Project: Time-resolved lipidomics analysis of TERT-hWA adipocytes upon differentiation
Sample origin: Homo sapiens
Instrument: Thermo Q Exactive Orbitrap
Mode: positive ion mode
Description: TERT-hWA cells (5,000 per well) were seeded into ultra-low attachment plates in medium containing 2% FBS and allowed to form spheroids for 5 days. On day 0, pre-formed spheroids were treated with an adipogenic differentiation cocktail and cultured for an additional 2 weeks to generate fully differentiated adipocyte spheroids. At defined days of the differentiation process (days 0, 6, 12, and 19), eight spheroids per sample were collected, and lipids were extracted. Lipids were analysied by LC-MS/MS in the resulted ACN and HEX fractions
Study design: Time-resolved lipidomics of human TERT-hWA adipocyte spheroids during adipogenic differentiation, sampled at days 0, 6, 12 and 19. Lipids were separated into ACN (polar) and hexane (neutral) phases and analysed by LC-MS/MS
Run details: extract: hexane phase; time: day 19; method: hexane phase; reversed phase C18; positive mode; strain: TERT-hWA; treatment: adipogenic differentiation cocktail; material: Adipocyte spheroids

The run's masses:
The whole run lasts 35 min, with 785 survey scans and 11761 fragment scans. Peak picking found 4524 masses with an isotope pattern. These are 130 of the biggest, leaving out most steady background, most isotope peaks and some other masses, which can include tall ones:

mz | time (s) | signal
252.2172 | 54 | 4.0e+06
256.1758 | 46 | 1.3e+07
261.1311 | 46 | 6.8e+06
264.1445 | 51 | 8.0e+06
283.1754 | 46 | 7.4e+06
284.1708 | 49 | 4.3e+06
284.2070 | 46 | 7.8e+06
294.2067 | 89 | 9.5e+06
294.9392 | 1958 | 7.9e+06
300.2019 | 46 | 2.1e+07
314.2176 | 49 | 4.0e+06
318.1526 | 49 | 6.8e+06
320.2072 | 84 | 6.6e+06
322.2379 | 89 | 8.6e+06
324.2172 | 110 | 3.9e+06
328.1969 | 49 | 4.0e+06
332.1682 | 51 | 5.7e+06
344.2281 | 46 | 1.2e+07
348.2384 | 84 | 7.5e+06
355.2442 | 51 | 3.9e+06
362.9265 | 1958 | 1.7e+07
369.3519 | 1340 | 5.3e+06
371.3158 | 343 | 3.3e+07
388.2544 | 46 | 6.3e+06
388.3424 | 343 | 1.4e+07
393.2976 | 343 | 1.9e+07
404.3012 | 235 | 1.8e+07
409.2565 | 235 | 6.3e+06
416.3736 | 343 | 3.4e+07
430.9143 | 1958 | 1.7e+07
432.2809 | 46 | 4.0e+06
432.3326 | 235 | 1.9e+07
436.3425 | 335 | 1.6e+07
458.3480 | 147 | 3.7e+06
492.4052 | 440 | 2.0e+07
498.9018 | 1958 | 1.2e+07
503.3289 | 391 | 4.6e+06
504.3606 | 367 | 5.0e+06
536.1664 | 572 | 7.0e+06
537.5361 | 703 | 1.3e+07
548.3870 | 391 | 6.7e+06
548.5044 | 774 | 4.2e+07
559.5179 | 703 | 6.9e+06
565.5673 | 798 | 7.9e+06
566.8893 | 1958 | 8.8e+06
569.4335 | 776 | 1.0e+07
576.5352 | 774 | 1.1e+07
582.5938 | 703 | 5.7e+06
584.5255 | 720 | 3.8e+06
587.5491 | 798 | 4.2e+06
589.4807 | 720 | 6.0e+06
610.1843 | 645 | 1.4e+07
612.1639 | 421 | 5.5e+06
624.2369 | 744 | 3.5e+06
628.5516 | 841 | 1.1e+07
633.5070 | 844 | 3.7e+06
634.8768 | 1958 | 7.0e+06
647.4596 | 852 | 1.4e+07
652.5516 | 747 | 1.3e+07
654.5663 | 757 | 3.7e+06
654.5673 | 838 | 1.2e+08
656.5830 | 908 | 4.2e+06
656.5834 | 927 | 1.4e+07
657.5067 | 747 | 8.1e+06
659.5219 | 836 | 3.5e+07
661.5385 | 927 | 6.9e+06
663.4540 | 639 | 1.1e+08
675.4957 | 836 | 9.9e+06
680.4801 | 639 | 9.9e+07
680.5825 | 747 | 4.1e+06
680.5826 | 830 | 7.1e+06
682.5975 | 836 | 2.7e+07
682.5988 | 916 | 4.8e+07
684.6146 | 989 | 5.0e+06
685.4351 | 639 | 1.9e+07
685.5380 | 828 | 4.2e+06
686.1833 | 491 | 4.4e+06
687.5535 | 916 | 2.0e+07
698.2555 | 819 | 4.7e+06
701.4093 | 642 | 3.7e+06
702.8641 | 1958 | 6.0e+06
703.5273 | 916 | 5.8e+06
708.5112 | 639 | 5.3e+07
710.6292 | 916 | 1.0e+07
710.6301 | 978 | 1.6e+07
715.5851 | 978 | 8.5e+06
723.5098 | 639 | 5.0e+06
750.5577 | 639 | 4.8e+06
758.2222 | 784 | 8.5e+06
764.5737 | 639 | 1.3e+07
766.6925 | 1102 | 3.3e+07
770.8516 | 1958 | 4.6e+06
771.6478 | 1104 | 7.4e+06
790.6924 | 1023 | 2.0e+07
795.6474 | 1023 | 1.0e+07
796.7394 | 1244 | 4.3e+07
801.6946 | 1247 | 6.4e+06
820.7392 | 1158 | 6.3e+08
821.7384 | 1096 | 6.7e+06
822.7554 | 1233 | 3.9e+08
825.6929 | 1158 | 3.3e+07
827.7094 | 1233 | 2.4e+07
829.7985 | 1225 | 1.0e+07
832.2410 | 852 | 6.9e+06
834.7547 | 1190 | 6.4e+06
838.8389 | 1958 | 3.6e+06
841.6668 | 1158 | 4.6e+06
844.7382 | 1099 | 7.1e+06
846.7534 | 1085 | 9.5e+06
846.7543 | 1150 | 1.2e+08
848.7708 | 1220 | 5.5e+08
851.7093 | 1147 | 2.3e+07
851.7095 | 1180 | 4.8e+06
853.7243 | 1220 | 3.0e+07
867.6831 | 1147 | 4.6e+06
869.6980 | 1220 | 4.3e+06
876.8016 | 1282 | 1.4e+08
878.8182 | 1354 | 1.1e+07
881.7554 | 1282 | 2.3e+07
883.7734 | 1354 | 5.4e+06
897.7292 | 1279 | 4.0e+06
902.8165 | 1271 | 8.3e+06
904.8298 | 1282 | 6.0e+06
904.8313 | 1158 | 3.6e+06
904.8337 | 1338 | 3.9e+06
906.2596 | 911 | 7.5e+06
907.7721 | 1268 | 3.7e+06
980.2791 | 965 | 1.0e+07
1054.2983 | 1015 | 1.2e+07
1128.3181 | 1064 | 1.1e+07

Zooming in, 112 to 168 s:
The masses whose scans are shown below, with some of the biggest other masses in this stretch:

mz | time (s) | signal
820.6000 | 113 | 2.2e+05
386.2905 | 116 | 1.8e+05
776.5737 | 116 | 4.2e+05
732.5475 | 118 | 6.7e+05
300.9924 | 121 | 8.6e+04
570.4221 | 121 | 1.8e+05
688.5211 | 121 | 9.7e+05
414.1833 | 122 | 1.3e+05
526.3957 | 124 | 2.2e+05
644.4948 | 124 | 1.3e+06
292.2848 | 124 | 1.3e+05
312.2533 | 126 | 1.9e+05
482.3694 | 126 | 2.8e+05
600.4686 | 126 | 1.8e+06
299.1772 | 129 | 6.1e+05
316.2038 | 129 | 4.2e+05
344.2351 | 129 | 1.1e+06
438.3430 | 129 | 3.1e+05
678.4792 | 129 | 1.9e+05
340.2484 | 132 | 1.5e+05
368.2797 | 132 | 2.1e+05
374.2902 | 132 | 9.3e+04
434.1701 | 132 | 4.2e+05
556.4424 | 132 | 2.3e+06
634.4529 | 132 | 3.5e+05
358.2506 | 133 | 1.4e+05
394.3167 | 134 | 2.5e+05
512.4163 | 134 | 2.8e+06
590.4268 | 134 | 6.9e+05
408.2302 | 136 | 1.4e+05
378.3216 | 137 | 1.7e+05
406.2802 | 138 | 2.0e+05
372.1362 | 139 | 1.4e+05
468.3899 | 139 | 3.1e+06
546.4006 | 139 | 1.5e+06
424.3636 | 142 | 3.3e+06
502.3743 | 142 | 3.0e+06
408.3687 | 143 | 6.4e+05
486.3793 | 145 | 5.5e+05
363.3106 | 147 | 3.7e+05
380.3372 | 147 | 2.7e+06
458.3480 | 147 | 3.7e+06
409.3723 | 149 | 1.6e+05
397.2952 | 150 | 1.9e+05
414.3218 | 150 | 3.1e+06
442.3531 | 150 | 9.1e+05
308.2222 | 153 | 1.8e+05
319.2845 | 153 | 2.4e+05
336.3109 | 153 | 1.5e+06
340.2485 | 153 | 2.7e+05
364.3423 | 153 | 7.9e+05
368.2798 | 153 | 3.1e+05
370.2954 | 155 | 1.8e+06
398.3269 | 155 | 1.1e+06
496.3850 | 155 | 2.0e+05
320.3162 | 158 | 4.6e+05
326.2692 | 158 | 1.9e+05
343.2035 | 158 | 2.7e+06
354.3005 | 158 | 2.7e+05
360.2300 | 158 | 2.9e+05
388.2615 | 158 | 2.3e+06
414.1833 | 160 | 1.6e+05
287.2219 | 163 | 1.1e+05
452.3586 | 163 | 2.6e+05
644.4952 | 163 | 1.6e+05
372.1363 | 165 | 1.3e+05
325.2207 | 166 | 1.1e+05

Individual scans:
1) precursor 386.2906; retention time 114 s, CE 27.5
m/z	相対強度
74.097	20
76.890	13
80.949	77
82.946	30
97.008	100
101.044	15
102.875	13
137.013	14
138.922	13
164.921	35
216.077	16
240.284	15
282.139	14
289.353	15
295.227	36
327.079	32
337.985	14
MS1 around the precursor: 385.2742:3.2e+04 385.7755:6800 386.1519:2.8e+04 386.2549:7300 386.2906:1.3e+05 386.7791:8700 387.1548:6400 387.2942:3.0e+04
Neutral losses: C3H9NO2 to 295.227. Low-mass fragments fit 74.097 C4H12N+.

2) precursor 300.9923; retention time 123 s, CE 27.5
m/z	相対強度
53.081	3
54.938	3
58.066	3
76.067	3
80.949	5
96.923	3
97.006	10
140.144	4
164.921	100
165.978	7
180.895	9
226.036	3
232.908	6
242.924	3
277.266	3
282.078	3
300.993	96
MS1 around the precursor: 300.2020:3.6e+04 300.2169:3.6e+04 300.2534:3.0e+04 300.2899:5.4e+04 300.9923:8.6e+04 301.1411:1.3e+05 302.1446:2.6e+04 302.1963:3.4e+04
Likely inorganic or metal-containing ion. The spectrum may be mixed.

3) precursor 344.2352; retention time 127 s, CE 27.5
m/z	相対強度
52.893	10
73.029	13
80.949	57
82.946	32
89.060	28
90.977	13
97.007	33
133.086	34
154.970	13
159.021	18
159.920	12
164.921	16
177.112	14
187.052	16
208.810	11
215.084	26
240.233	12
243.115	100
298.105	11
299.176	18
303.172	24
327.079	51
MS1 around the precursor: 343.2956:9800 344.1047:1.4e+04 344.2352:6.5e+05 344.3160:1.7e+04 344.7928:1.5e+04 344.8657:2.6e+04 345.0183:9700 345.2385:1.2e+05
Low-mass fragments fit 133.086 C6H13O3+, 89.060 C4H9O2+. Often a marker: 133.086 (polyethylene glycol unit), 89.060 (polyethylene glycol unit); isomers are possible.

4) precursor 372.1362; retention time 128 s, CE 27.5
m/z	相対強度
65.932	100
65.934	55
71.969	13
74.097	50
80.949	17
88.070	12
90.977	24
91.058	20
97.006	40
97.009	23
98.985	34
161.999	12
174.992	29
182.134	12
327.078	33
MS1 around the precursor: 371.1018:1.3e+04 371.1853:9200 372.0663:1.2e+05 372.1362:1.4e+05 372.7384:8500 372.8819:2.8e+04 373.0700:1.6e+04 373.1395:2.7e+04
Neutral losses: C2H7N to 327.078. Low-mass fragments fit 74.097 C4H12N+. The spectrum may be mixed.

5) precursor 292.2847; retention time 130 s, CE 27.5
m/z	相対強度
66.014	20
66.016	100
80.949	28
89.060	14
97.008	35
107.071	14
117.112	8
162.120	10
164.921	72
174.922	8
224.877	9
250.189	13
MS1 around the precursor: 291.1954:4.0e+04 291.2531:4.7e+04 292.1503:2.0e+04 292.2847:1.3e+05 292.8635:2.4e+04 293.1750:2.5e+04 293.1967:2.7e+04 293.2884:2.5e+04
Composition C16H38NO3+; not identified further. This scan alone may not settle the call. Some main peaks are unassigned, so the spectrum may be mixed.

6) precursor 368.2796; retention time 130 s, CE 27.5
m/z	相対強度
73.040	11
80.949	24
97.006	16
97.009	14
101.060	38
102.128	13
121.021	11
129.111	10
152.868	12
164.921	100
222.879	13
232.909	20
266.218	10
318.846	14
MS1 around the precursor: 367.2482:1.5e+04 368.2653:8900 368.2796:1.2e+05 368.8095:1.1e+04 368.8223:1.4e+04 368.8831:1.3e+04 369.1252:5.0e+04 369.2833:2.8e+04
Tentative composition C21H38NO4+. This scan alone may not settle the call. Some main peaks are unassigned, so the spectrum may be mixed.

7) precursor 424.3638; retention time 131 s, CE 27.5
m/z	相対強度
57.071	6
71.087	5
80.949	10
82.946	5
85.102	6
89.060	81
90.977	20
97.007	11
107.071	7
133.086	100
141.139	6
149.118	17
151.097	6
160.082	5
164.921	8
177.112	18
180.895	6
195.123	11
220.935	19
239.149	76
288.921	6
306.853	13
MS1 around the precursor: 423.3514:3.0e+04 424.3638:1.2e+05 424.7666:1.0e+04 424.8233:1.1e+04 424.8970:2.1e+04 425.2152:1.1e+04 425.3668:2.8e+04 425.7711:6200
Tentatively Laureth-5, CCCCCCCCCCCCOCCOCCOCCOCCOCCO or a related isomer (C22H46O6, [M+NH4]+).
Peaks:
m/z 57.071 C4H9+
m/z 71.087 C5H11+
m/z 85.102 C6H13+
m/z 107.071 C4H11O3+
m/z 149.118 C7H17O3+
m/z 151.097 C6H15O4+
m/z 195.123 C8H19O5+
m/z 239.149 C10H23O6+

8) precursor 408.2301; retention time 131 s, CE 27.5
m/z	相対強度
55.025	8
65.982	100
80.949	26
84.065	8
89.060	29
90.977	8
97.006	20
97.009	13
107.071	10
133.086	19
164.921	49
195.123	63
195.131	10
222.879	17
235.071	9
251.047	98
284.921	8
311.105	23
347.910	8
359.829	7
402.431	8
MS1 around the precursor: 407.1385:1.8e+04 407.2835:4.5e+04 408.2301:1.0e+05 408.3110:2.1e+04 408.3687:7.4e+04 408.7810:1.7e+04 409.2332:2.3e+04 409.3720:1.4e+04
Low-mass fragments fit 133.086 C6H13O3+, 107.071 C4H11O3+, 89.060 C4H9O2+. Often a marker: 133.086 (polyethylene glycol unit), 89.060 (polyethylene glycol unit); isomers are possible. The spectrum may be mixed.

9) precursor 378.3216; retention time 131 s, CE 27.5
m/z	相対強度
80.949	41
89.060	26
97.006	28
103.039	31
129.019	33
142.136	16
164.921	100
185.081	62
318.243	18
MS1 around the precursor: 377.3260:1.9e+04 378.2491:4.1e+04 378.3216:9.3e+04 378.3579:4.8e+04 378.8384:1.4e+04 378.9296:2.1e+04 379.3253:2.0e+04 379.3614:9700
Composition C20H44NO5+; not identified further. The spectrum may be mixed.

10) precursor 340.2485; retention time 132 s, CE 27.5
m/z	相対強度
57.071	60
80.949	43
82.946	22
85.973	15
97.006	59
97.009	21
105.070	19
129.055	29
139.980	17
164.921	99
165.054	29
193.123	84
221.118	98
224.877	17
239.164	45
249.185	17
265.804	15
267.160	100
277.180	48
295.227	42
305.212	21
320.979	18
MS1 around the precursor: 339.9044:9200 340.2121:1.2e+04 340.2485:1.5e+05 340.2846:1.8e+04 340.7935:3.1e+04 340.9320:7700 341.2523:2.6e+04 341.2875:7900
Likely formula C19H30O4 ([M+NH4]+, ion C19H34NO4+).
Peaks:
m/z 57.071 C4H9+
m/z 105.070 C8H9+
m/z 129.055 C6H9O3+
m/z 193.123 C12H17O2+
m/z 239.164 C14H23O3+
m/z 249.185 C16H25O2+ (C3H9NO2 lost)
m/z 267.160 C15H23O4+ (C4H11N lost)
m/z 277.180 C17H25O3+
m/z 295.227 C18H31O3+ (CH3NO lost)
m/z 305.212 C19H29O3+ (H2O + NH3 lost)

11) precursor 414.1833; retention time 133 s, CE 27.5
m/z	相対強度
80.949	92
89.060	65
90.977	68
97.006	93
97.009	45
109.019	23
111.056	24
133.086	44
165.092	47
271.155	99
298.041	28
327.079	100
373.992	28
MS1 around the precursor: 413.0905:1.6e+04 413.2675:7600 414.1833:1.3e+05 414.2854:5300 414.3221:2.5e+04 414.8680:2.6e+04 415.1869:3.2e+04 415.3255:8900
Low-mass fragments fit 111.056 C5H7N2O+, 89.060 C4H9O2+. Often a marker: 89.060 (polyethylene glycol unit); isomers are possible.

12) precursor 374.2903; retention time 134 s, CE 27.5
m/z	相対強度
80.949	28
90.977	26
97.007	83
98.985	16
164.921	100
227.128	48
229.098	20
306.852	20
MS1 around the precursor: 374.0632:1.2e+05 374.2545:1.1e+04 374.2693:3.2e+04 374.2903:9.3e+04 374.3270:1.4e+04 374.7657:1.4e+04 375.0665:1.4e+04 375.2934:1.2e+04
Tentative composition C20H40NO5+. Another ion of the same compound would help confirm this. Some main peaks are unassigned, so the spectrum may be mixed. The spectrum may be mixed.

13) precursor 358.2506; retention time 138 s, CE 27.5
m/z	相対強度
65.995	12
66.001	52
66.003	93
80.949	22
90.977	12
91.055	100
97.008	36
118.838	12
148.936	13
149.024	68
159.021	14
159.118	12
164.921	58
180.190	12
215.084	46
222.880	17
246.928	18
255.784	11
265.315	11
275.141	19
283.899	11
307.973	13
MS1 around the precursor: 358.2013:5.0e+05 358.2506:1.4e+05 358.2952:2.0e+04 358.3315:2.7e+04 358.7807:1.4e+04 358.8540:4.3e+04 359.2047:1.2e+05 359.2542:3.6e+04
Low-mass fragments fit 159.118 C12H15+, 91.055 C7H7+. Often a marker: 91.055 (benzyl or tropylium); isomers are possible. The spectrum may be mixed.

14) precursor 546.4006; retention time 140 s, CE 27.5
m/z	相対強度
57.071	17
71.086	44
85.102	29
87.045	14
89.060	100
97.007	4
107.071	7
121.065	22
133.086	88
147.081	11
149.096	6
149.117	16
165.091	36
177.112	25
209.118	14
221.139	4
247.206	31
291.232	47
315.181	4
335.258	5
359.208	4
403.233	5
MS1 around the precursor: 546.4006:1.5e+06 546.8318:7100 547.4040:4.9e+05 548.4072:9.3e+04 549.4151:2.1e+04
Tentatively CCCCCCCCCc1ccc(OCCOCCOCCOCCOCCOCCOCCO)cc1 or a related isomer (C29H52O8, [M+NH4]+). Class: Benzene and substituted derivatives.
Candidates for C29H52O8 [M+NH4]+, with the chance of each:
0.21 CCCCCCCCCc1ccc(OCCOCCOCCOCCOCCOCCOCCO)cc1
0.18 CCCCCCC(C)(C)c1ccc(OCCOCCOCCOCCOCCOCCOCCO)cc1
0.61 other
Peaks:
m/z 57.071 C4H9+
m/z 71.086 C5H11+
m/z 85.102 C6H13+
m/z 87.045 C4H7O2+
m/z 107.071 C4H11O3+
m/z 121.065 C8H9O+
m/z 147.081 C10H11O+
m/z 149.096 C10H13O+
m/z 149.117 C7H17O3+
m/z 165.091 C10H13O2+
m/z 209.118 C12H17O3+
m/z 247.206 C17H27O+
m/z 291.232 C19H31O2+
m/z 315.181 C16H27O6+
m/z 403.233 C20H35O8+

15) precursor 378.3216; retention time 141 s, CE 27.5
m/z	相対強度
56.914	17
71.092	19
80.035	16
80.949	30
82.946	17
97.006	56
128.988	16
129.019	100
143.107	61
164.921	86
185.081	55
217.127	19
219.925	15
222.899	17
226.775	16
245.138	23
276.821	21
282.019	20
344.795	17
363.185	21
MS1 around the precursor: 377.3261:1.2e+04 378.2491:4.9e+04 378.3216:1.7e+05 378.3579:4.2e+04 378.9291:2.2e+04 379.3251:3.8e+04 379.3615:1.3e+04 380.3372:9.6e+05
Composition C20H44NO5+; not identified further. This scan alone may not settle the call. Some main peaks are unassigned, so the spectrum may be mixed.

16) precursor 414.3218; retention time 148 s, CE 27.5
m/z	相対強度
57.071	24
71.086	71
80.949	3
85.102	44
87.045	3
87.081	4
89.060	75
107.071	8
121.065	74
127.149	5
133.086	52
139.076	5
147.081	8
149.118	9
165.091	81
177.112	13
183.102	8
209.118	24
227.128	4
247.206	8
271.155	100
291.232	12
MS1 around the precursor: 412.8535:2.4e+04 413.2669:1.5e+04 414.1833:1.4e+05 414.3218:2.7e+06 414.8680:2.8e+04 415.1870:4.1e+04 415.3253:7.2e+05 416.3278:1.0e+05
Likely formula C23H40O5 ([M+NH4]+, ion C23H44NO5+).
Peaks:
m/z 57.071 C4H9+
m/z 71.086 C5H11+
m/z 85.102 C6H13+
m/z 107.071 C4H11O3+
m/z 121.065 C8H9O+
m/z 127.149 C9H19+
m/z 139.076 C8H11O2+
m/z 147.081 C10H11O+
m/z 149.118 C7H17O3+
m/z 165.091 C10H13O2+
m/z 183.102 C10H15O3+
m/z 209.118 C12H17O3+
m/z 227.128 C12H19O4+
m/z 271.155 C14H23O5+

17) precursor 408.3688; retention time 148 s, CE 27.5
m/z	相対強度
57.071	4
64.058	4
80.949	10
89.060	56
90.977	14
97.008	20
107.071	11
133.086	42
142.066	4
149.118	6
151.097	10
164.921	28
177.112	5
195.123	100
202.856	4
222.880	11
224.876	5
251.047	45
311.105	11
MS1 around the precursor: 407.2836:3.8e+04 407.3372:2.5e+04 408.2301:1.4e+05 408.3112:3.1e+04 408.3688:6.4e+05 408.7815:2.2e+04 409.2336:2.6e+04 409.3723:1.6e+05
Tentative composition C22H50NO5+.
Candidates for C22H46O5 [M+NH4]+, with the chance of each:
0.39 2-[2-[2-(2-tetradecoxyethoxy)ethoxy]ethoxy]ethanol, CCCCCCCCCCCCCCOCCOCCOCCOCCO
0.03 CCCCCCCCCCCCC(C)OCCOCCOCCOCCO (in silico)
0.58 other
Peaks:
m/z 57.071 C4H9+
m/z 107.071 C4H11O3+
m/z 149.118 C7H17O3+
m/z 151.097 C6H15O4+
m/z 195.123 C8H19O5+

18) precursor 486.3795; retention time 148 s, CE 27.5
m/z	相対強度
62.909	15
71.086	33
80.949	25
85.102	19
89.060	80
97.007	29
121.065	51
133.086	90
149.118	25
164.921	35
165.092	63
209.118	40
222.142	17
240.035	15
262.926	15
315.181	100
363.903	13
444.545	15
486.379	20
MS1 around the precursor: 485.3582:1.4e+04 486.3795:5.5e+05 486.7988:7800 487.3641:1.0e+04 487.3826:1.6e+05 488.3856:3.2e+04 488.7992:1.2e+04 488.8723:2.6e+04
Likely formula C27H48O6 ([M+NH4]+, ion C27H52NO6+).
Peaks:
m/z 71.086 C5H11+
m/z 85.102 C6H13+
m/z 121.065 C8H9O+
m/z 149.118 C7H17O3+
m/z 165.092 C10H13O2+
m/z 209.118 C12H17O3+
m/z 315.181 C16H27O6+
m/z 486.379 C27H52NO6+ precursor

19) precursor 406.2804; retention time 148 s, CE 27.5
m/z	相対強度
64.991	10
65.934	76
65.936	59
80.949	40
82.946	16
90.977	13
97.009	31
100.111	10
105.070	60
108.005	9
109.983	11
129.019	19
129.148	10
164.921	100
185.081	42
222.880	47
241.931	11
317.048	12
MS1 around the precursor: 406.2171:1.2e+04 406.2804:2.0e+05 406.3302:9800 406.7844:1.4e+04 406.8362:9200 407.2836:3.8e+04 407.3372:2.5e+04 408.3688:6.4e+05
Tentative composition C20H40NO7+. This scan alone may not settle the call. Some main peaks are unassigned, so the spectrum may be mixed.

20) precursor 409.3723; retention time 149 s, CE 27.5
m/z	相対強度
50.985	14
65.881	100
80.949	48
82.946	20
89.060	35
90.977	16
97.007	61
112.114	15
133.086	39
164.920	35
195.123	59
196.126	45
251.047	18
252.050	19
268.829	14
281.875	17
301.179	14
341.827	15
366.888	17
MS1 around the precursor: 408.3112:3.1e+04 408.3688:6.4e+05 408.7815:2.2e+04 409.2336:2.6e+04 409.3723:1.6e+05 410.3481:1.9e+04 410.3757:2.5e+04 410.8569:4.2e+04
Low-mass fragments fit 133.086 C6H13O3+, 89.060 C4H9O2+. Often a marker: 133.086 (polyethylene glycol unit), 89.060 (polyethylene glycol unit); isomers are possible.

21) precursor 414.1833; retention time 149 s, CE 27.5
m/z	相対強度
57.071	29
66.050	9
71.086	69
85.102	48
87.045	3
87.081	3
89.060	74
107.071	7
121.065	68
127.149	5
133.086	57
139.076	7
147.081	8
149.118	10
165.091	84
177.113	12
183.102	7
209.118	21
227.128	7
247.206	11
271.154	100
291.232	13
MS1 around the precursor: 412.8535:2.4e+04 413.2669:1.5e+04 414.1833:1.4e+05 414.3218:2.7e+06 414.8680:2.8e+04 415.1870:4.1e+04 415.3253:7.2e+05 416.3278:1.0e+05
Low-mass fragments fit 149.118 C7H17O3+, 133.086 C6H13O3+, 121.065 C8H9O+, 107.071 C4H11O3+, 89.060 C4H9O2+, 85.102 C6H13+, 71.086 C5H11+. Often a marker: 133.086 (polyethylene glycol unit), 89.060 (polyethylene glycol unit); isomers are possible. The spectrum may be mixed.

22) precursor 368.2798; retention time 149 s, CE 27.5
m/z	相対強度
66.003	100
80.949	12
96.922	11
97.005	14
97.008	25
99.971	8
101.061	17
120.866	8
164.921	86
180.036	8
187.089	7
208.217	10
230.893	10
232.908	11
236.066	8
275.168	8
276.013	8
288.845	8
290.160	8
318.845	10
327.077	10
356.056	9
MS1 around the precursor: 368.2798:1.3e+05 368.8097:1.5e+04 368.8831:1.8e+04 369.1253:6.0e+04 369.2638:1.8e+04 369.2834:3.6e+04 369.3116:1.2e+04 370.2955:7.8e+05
Tentative composition C21H38NO4+. This scan alone may not settle the call. Some main peaks are unassigned, so the spectrum may be mixed.

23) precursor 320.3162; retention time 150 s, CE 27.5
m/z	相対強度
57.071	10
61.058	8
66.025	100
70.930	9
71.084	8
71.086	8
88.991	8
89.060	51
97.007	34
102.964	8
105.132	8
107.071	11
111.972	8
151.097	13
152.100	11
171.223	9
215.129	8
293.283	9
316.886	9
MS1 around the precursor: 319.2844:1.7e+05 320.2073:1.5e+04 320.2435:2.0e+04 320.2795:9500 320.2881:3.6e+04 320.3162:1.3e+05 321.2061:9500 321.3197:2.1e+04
Tentative composition C18H42NO3+. This scan alone may not settle the call. Some main peaks are unassigned, so the spectrum may be mixed.

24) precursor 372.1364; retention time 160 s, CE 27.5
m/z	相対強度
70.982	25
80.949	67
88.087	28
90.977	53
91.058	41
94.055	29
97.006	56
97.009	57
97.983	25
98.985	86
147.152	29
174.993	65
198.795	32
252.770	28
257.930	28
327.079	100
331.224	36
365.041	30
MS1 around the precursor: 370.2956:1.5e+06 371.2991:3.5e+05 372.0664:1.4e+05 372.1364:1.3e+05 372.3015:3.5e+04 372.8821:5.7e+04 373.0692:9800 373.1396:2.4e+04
Neutral losses: C2H7N to 327.079. Low-mass fragments fit 88.087 C3H10N3+. The spectrum may be mixed.

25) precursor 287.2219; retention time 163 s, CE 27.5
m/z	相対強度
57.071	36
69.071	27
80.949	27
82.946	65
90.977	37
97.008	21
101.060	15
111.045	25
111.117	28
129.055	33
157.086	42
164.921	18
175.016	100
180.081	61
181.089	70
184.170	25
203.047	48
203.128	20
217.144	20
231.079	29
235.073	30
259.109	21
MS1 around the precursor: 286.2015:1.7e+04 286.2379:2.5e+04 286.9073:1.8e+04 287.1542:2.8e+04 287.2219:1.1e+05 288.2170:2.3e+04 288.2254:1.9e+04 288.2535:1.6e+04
Likely formula C16H30O4 ([M+H]+, ion C16H31O4+). Some main peaks are unassigned, so the spectrum may be mixed. The spectrum may be mixed.

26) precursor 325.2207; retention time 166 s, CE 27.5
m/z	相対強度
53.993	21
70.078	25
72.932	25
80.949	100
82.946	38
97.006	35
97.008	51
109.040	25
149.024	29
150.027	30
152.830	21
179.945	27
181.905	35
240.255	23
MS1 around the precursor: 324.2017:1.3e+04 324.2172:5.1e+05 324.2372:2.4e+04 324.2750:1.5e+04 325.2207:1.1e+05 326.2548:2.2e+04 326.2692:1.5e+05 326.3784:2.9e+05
Composition C18H30NO4+; not identified further. What was isolated is the M+1 isotope of that ion.

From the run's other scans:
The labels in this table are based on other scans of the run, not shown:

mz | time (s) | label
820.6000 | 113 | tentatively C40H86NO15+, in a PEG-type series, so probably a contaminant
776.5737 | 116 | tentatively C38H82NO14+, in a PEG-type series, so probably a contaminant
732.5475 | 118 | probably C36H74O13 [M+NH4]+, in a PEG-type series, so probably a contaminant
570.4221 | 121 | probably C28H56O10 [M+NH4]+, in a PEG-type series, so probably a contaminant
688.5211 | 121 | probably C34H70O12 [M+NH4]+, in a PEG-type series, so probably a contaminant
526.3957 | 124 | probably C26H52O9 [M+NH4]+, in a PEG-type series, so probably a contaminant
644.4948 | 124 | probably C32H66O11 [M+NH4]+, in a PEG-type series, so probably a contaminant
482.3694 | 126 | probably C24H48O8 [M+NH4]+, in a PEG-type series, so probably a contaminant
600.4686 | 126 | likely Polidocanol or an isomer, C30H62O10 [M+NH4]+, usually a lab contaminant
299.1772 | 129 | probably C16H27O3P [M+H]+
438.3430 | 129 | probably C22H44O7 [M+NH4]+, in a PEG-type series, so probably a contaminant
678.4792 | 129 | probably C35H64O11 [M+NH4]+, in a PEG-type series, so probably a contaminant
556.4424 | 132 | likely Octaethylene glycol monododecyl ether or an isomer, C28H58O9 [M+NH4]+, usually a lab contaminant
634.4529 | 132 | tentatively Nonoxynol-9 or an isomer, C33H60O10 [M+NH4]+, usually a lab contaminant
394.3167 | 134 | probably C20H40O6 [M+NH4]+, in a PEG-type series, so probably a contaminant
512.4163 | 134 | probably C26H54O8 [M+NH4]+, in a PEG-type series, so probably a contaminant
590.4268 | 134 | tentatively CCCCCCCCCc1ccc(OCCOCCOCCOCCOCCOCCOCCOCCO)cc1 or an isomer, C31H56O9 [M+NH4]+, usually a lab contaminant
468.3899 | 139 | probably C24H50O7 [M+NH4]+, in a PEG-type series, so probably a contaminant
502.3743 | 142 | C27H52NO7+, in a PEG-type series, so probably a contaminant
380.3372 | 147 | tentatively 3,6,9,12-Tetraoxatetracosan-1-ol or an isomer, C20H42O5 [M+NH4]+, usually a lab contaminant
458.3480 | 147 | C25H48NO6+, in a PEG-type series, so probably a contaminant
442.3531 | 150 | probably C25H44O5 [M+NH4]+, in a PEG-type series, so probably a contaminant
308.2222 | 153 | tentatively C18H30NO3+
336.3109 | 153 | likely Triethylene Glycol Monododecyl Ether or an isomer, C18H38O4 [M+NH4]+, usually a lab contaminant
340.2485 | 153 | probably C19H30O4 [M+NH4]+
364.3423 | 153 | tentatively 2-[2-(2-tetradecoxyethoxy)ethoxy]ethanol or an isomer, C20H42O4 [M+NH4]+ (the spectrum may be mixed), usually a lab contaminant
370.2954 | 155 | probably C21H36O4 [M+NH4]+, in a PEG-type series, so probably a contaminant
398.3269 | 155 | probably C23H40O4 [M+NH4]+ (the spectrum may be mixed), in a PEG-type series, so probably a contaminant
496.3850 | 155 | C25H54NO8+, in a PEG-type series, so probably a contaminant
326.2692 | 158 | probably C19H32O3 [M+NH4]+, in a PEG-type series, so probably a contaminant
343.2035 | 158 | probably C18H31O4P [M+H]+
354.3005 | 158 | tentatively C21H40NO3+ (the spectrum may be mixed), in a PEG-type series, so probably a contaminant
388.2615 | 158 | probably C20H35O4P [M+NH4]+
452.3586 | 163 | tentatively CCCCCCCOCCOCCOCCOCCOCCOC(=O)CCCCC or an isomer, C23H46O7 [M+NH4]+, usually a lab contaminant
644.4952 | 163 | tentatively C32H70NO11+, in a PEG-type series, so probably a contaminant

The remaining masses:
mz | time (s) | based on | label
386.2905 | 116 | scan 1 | unlabelled
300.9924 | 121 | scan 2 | probably an inorganic or metal-containing ion
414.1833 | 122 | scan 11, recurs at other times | unlabelled (perhaps background, or a peak's tail)
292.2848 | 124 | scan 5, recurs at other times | probably C16H38NO3+ (the spectrum may be mixed) (perhaps background, or a peak's tail)
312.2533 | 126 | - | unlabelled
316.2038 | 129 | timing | probably [M+NH4]+ of the molecule that gives 299.1772 (C16H27O3P)
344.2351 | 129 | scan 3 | unlabelled
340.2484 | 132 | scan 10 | probably C19H30O4 [M+NH4]+
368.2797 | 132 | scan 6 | tentatively C21H38NO4+ (the spectrum may be mixed)
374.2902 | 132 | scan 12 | tentatively C20H40NO5+ (the spectrum may be mixed)
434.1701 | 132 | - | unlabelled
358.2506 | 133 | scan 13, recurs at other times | unlabelled (perhaps background, or a peak's tail)
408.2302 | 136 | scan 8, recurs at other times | unlabelled (perhaps background, or a peak's tail)
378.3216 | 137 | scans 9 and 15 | probably C20H44NO5+ (the spectrum may be mixed)
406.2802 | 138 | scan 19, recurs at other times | tentatively C20H40NO7+ (the spectrum may be mixed) (perhaps background, or a peak's tail)
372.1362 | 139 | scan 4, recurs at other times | unlabelled (perhaps background, or a peak's tail)
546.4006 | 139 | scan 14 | tentatively CCCCCCCCCc1ccc(OCCOCCOCCOCCOCCOCCOCCO)cc1 or an isomer, C29H52O8 [M+NH4]+, usually a lab contaminant
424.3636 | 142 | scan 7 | tentatively Laureth-5 or an isomer, C22H46O6 [M+NH4]+, usually a lab contaminant
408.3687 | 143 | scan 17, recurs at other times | tentatively C22H50NO5+ (perhaps background, or a peak's tail)
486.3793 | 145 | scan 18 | probably C27H48O6 [M+NH4]+, in a PEG-type series, so probably a contaminant
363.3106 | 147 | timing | probably [M+H]+ of the molecule that gives 380.3372 (tentatively 3,6,9,12-Tetraoxatetracosan-1-ol or an isomer), usually a lab contaminant
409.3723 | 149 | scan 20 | unlabelled
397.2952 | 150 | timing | probably [M+H]+ of the molecule that gives 414.3218 (C23H40O5), in a PEG-type series, so probably a contaminant
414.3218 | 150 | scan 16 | probably C23H40O5 [M+NH4]+, in a PEG-type series, so probably a contaminant
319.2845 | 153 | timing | probably [M+H]+ of the molecule that gives 336.3109 (likely Triethylene Glycol Monododecyl Ether or an isomer), usually a lab contaminant
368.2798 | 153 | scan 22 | tentatively C21H38NO4+ (the spectrum may be mixed)
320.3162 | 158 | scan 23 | tentatively C18H42NO3+ (the spectrum may be mixed)
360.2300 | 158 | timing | probably [M+NH4]+ of the molecule that gives 343.2035 (C18H31O4P)
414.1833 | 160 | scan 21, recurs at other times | unlabelled (perhaps background, or a peak's tail)
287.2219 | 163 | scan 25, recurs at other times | probably C16H30O4 [M+H]+ (the spectrum may be mixed) (perhaps background, or a peak's tail)
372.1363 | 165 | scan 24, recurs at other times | unlabelled (perhaps background, or a peak's tail)
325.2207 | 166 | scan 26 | perhaps an isotope peak of C18H30NO4+

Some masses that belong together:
- At 129 s, 2 masses probably come from one molecule, C16H27O3P: 299.1772 [M+H]+ and 316.2038 [M+NH4]+.
- At 147 s, 2 masses probably come from one molecule, tentatively 3,6,9,12-Tetraoxatetracosan-1-ol or an isomer (C20H42O5), usually a lab contaminant: 380.3372 [M+NH4]+ and 363.3106 [M+H]+.
- At 150 s, 2 masses probably come from one molecule, C23H40O5, in a PEG-type series, so probably a contaminant: 414.3218 [M+NH4]+ and 397.2952 [M+H]+.
- At 153 s, 2 masses probably come from one molecule, likely Triethylene Glycol Monododecyl Ether or an isomer (C18H38O4), usually a lab contaminant: 336.3109 [M+NH4]+ and 319.2845 [M+H]+.
- At 158 s, 2 masses probably come from one molecule, C18H31O4P: 343.2035 [M+H]+ and 360.2300 [M+NH4]+.